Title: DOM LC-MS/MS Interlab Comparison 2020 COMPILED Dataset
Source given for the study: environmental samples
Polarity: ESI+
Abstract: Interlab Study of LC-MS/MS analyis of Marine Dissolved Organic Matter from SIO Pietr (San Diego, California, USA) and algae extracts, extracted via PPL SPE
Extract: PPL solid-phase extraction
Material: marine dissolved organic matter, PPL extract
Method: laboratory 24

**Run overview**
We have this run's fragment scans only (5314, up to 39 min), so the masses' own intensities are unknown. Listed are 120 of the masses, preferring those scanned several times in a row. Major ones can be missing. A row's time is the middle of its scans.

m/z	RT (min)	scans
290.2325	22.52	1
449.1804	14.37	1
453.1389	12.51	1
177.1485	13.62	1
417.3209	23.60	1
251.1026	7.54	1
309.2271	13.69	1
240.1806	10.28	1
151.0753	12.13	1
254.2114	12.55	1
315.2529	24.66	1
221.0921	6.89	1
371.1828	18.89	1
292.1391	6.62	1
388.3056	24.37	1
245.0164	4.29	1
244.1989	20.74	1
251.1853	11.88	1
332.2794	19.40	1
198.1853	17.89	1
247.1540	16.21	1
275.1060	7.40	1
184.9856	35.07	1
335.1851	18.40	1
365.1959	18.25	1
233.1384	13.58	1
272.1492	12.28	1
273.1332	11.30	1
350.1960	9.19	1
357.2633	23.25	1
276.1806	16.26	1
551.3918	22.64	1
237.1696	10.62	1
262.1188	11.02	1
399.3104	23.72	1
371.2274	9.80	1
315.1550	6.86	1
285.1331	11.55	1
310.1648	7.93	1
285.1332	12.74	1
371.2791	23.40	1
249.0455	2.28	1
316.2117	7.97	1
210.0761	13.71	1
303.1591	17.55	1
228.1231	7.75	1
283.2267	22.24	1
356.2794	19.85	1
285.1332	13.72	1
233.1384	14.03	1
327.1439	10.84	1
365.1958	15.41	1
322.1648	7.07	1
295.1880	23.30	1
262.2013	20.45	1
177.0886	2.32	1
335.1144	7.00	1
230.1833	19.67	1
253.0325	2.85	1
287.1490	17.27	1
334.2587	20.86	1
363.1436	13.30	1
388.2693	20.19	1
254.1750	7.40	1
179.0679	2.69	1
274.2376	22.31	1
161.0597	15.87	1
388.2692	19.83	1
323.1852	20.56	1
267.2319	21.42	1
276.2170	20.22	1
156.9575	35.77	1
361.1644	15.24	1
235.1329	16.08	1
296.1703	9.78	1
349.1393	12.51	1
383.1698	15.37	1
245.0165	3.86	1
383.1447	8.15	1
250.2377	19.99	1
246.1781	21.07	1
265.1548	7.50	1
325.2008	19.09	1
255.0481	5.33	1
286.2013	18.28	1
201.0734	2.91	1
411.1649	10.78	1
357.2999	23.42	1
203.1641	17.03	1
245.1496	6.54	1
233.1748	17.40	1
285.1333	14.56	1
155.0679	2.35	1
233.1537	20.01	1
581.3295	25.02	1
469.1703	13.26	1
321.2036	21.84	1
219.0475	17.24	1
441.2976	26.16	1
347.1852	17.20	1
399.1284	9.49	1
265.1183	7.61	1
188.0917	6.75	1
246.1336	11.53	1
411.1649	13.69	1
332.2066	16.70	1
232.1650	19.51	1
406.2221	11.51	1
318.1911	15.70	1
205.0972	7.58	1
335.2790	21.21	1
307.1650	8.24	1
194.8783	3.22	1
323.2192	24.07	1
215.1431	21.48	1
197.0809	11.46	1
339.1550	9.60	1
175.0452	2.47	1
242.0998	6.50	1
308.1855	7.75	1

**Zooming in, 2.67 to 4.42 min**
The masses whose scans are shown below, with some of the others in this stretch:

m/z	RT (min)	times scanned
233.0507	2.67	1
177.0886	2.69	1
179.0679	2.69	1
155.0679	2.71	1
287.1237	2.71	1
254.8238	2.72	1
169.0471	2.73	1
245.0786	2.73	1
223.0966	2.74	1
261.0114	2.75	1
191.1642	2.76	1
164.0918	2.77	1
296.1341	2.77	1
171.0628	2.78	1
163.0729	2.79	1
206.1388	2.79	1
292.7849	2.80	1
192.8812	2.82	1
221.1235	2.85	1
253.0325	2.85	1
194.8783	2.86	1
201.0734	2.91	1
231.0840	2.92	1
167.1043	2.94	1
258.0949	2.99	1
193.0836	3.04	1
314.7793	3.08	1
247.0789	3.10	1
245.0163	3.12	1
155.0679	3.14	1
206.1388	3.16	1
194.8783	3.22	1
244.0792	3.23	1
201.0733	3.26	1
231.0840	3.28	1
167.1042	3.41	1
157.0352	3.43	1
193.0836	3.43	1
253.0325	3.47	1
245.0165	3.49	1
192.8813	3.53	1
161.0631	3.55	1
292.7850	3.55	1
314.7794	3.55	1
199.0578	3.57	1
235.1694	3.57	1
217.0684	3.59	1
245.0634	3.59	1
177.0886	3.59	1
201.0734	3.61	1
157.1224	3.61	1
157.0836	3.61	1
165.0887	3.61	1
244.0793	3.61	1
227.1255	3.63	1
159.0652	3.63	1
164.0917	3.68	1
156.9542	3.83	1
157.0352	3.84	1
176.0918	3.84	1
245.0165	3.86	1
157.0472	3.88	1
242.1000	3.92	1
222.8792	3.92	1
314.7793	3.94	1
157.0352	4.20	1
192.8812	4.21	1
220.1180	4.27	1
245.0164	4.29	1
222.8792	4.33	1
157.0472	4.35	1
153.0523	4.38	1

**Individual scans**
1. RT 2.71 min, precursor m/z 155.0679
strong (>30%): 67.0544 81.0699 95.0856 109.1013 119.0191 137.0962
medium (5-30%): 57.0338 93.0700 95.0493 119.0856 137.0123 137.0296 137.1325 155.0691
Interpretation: Best ion formula, uncertain: C6H12NaO3+. Much of the strong signal is not assigned to this ion.

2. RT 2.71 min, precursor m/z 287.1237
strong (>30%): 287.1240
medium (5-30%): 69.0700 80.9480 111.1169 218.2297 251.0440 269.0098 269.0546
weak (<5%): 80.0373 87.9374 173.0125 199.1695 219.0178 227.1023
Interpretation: Precursor loses C2H4O2 to 227.1023. Small ions: 111.1169 C8H15+, 69.0700 C5H9+.

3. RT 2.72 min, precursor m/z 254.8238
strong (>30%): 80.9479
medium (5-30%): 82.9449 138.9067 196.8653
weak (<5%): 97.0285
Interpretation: Reads as inorganic or metal-containing ion. Estimated probability 0.80.

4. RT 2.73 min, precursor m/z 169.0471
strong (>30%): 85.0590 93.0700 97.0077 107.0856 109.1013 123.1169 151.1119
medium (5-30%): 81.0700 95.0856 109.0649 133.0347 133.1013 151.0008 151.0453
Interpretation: Best ion formula, uncertain: C6H10NaO4+. Much of the strong signal is not assigned to this ion.

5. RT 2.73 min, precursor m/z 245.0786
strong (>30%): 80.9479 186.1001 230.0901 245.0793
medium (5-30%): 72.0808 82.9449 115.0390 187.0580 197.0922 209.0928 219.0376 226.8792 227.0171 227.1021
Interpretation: Composition C12H14NaO4+; not identified further. Another ion of the same compound would help confirm this.

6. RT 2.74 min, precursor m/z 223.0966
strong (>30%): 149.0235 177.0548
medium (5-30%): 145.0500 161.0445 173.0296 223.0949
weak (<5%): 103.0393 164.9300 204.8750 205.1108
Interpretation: [M+H]+ of C12H14O4; best candidate, uncertain: Diethyl phthalate, CCOC(=O)c1ccccc1C(=O)OCC. Estimated probability 0.57.
Chance of each structure for C12H14O4 [M+H]+: Diethyl phthalate, CCOC(=O)c1ccccc1C(=O)OCC: 0.57 | not listed: 0.43
Fragment ions: 145.0500: C6H9O4+ loss of C6H6 | 149.0235: C8H5O3+ loss of C4H10O | 177.0548: C10H9O3+ loss of C2H6O | 223.0949: C12H15O4+ precursor

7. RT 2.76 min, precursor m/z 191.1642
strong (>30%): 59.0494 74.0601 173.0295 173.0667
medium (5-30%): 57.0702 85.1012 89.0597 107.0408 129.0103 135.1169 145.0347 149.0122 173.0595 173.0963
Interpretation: C10H23O3+; most likely C10H22O3 as [M+H]+. No structure assigned.

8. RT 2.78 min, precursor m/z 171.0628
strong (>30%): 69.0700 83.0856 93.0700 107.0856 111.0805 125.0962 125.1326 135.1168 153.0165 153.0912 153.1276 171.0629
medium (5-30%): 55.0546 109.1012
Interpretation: C6H12NaO4+; most likely C6H12O4 as [M+Na]+. No structure assigned.

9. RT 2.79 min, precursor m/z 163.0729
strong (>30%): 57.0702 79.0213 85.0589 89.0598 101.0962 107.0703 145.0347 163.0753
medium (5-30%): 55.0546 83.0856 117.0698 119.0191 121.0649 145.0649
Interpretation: C10H11O2+; most likely C10H10O2 as [M+H]+. No structure assigned.

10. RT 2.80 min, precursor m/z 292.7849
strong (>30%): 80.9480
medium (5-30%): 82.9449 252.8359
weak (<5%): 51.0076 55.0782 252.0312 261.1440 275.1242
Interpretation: Reads as inorganic or metal-containing ion. Estimated probability 0.80.

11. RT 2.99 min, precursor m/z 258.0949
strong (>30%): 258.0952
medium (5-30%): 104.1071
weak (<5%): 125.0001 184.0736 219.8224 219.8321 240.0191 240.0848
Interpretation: Composition C9H17NNaO6+; not identified further. Another ion of the same compound would help confirm this. Estimated probability 0.92.
Fragment ions: 104.1071: C5H14NO+ loss of C4H3NaO5 | 240.0848: C9H15NNaO5+ loss of H2O | 258.0952: C9H17NNaO6+ precursor

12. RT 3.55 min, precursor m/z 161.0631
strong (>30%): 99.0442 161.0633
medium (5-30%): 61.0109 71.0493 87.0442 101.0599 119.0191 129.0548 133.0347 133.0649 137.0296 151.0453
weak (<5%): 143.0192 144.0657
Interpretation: Best ion formula, uncertain: C7H13O2S+. The call may need more than this one scan. Estimated probability 0.70.
Fragment ions: 61.0109: C2H5S+ loss of C5H8O2 | 71.0493: C4H7O+ loss of C3H6OS | 87.0442: C4H7O2+ loss of C3H6S | 99.0442: C5H7O2+ loss of C2H6S | 101.0599: C5H9O2+ loss of C2H4S | 161.0633: C7H13O2S+ precursor

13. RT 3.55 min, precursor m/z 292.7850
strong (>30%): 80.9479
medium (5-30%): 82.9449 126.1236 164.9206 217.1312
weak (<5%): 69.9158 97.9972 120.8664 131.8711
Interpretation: Reads as inorganic or metal-containing ion. Estimated probability 0.80.

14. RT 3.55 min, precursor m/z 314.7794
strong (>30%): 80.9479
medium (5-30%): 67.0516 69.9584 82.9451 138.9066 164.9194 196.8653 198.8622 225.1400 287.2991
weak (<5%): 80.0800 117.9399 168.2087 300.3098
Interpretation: Reads as inorganic or metal-containing ion. Estimated probability 0.80.

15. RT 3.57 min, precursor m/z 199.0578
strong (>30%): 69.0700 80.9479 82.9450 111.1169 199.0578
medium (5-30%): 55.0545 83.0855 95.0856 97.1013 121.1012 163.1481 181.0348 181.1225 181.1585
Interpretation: Best ion formula, uncertain: C7H12NaO5+. Much of the strong signal is not assigned to this ion.

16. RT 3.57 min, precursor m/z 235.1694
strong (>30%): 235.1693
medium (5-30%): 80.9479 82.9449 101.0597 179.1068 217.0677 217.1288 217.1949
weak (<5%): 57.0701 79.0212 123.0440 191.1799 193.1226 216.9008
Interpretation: C15H23O2+; most likely C15H22O2 as [M+H]+. No structure assigned.

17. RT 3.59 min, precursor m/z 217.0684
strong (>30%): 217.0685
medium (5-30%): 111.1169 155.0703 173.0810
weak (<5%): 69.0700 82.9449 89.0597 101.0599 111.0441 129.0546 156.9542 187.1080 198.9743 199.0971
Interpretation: Best ion formula, uncertain: C7H14NaO6+. Another ion of the same compound would help confirm this.

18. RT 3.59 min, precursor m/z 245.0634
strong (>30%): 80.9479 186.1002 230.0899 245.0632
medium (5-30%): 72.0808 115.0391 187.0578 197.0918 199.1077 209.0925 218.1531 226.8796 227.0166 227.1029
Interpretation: Small ions: 115.0391 C5H7O3+.

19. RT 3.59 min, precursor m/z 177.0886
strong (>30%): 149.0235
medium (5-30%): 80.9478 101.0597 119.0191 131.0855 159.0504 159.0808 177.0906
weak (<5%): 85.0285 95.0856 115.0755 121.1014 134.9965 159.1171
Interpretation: Composition C9H14NaO2+; not identified further. Another ion of the same compound would help confirm this. Much of the strong signal is not assigned to this ion.

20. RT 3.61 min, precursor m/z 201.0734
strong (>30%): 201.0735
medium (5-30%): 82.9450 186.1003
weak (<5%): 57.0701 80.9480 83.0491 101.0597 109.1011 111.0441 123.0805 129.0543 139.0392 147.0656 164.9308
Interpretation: Best ion formula, uncertain: C7H14NaO5+.

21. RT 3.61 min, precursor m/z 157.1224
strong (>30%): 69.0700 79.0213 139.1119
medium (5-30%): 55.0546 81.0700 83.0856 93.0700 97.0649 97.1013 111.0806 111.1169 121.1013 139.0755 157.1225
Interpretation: C9H17O2+; most likely C9H16O2 as [M+H]+. No structure assigned. Estimated probability 0.95.
Chance of each structure for C9H16O2 [M+H]+: Delta-nonalactone, CCCCC1CCCC(=O)O1: 0.10 | not listed: 0.90
Fragment ions: 55.0546: C4H7+ loss of C5H10O2 | 69.0700: C5H9+ loss of C4H8O2 | 81.0700: C6H9+ loss of C3H8O2 | 83.0856: C6H11+ loss of C3H6O2 | 93.0700: C7H9+ | 97.0649: C6H9O+ loss of C3H8O | 97.1013: C7H13+ loss of C2H4O2 | 111.0806: C7H11O+ loss of C2H6O | 111.1169: C8H15+ loss of CH2O2 | 121.1013: C9H13+ loss of 2 H2O | 139.1119: C9H15O+ loss of H2O | 157.1225: C9H17O2+ precursor

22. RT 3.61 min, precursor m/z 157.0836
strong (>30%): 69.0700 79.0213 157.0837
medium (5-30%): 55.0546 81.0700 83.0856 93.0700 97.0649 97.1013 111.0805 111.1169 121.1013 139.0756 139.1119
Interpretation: C6H14NaO3+; most likely C6H14O3 as [M+Na]+. No structure assigned. Much of the strong signal is not assigned to this ion.

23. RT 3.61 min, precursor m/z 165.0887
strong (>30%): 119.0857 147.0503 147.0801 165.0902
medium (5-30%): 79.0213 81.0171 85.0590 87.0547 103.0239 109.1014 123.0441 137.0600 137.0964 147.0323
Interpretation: Small ions: 109.1014 C8H13+.

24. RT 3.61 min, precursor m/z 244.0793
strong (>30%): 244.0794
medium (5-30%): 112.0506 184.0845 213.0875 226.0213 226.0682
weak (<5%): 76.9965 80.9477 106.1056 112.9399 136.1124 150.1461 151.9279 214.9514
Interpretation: Best ion formula, uncertain: C8H15NNaO6+. Another ion of the same compound would help confirm this.

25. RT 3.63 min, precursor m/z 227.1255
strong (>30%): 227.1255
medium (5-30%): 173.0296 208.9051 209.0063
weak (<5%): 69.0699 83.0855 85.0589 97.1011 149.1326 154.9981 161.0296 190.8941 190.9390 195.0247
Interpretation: Best ion formula, uncertain: C10H20NaO4+.

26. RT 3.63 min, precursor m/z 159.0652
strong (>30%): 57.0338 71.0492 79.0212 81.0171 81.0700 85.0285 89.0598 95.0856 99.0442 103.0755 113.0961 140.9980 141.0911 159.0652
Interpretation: C7H11O4+; most likely C7H10O4 as [M+H]+. No structure assigned. Estimated probability 0.80.
Fragment ions: 57.0338: C3H5O+ loss of C4H6O3 | 71.0492: C4H7O+ loss of C3H4O3 | 81.0700: C6H9+ loss of CH2O4 | 85.0285: C4H5O2+ loss of C3H6O2 | 89.0598: C4H9O2+ loss of C3H2O2 | 99.0442: C5H7O2+ loss of C2H4O2 | 103.0755: C5H11O2+ loss of C2O2 | 159.0652: C7H11O4+ precursor

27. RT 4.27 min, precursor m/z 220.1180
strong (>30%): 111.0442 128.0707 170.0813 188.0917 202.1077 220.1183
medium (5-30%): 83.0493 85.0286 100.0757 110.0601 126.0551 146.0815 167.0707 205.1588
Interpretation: C9H18NO5+; most likely C9H17NO5 as [M+H]+. No structure assigned. Estimated probability 0.96. Class: Organooxygen compounds.
Fragment ions: 83.0493: C5H7O+ loss of C4H11NO4 | 85.0286: C4H5O2+ loss of C5H13NO3 | 100.0757: C5H10NO+ loss of C4H8O4 | 110.0601: C6H8NO+ | 111.0442: C6H7O2+ | 126.0551: C6H8NO2+ | 128.0707: C6H10NO2+ loss of C3H8O3 | 146.0815: C6H12NO3+ loss of C3H6O2 | 167.0707: C9H11O3+ loss of 2 H2O + NH3 | 170.0813: C8H12NO3+ | 188.0917: C8H14NO4+ loss of CH4O | 202.1077: C9H16NO4+ loss of H2O | 220.1183: C9H18NO5+ precursor

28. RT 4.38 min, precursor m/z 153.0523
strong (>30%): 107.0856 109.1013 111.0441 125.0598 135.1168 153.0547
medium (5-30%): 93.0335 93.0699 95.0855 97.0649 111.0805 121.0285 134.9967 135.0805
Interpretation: Composition C8H9O3+; not identified further. Estimated probability 0.92.
Fragment ions: 93.0335: C6H5O+ loss of C2H4O2 | 97.0649: C6H9O+ loss of C2O2 | 111.0441: C6H7O2+ loss of C2H2O | 121.0285: C7H5O2+ loss of CH4O | 125.0598: C7H9O2+ loss of CO | 153.0547: C8H9O3+ precursor

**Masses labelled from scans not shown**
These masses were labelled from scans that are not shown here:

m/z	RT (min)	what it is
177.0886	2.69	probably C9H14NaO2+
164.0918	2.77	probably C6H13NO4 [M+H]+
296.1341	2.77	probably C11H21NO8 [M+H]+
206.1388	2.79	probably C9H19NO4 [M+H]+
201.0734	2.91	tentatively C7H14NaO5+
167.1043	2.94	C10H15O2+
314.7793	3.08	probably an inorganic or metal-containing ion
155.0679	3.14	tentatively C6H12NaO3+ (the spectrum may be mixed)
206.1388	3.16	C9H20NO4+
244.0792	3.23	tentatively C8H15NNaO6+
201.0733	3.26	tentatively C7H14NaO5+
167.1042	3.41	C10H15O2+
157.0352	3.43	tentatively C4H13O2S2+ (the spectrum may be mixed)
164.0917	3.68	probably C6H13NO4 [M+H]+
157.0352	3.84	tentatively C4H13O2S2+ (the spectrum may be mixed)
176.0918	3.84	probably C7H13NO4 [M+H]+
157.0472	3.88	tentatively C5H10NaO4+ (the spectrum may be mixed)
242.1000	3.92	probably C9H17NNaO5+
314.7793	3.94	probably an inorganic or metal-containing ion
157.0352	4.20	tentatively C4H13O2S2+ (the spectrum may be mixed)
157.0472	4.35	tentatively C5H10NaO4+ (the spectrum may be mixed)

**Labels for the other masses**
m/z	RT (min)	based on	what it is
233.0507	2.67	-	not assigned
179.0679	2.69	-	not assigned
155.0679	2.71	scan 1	tentatively C6H12NaO3+ (the spectrum may be mixed)
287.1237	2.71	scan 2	not assigned
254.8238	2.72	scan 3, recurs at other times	probably an inorganic or metal-containing ion (perhaps background, or a peak's tail)
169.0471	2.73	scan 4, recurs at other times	tentatively C6H10NaO4+ (the spectrum may be mixed) (perhaps background, or a peak's tail)
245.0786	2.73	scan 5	probably C12H14NaO4+
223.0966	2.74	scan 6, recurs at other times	tentatively Diethyl phthalate, C12H14O4 [M+H]+, usually a lab contaminant (perhaps background, or a peak's tail)
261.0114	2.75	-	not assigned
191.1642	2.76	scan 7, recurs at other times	probably C10H22O3 [M+H]+ (perhaps background, or a peak's tail)
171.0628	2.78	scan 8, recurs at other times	probably C6H12O4 [M+Na]+ (perhaps background, or a peak's tail)
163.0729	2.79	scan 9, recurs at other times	probably C10H10O2 [M+H]+ (perhaps background, or a peak's tail)
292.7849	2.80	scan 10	probably an inorganic or metal-containing ion
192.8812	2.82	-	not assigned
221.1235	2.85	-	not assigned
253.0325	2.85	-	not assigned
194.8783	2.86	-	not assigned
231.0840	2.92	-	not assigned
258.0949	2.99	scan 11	probably C9H17NNaO6+
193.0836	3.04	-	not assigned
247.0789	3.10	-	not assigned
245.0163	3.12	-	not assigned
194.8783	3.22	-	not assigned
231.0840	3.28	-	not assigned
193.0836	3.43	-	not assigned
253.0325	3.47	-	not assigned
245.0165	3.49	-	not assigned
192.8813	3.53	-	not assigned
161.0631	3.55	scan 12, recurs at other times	tentatively C7H13O2S+ (perhaps background, or a peak's tail)
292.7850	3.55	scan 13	probably an inorganic or metal-containing ion
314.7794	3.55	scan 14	probably an inorganic or metal-containing ion
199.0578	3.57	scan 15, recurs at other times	tentatively C7H12NaO5+ (the spectrum may be mixed) (perhaps background, or a peak's tail)
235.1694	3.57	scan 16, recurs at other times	probably C15H22O2 [M+H]+ (perhaps background, or a peak's tail)
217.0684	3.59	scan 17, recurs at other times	tentatively C7H14NaO6+ (perhaps background, or a peak's tail)
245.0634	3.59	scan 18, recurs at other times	not assigned (perhaps background, or a peak's tail)
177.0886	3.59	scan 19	probably C9H14NaO2+ (the spectrum may be mixed)
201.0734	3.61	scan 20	tentatively C7H14NaO5+
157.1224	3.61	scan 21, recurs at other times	probably C9H16O2 [M+H]+ (perhaps background, or a peak's tail)
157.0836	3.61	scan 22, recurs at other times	probably C6H14O3 [M+Na]+ (the spectrum may be mixed) (perhaps background, or a peak's tail)
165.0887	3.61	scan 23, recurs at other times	not assigned (perhaps background, or a peak's tail)
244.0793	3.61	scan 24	tentatively C8H15NNaO6+
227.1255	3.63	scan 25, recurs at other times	tentatively C10H20NaO4+ (perhaps background, or a peak's tail)
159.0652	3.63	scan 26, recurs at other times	probably C7H10O4 [M+H]+ (perhaps background, or a peak's tail)
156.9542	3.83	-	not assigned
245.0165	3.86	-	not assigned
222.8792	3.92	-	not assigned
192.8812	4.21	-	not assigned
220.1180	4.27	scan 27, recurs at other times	probably C9H17NO5 [M+H]+ (perhaps background, or a peak's tail)
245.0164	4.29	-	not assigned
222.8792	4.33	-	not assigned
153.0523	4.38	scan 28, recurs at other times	C8H9O3+ (perhaps background, or a peak's tail)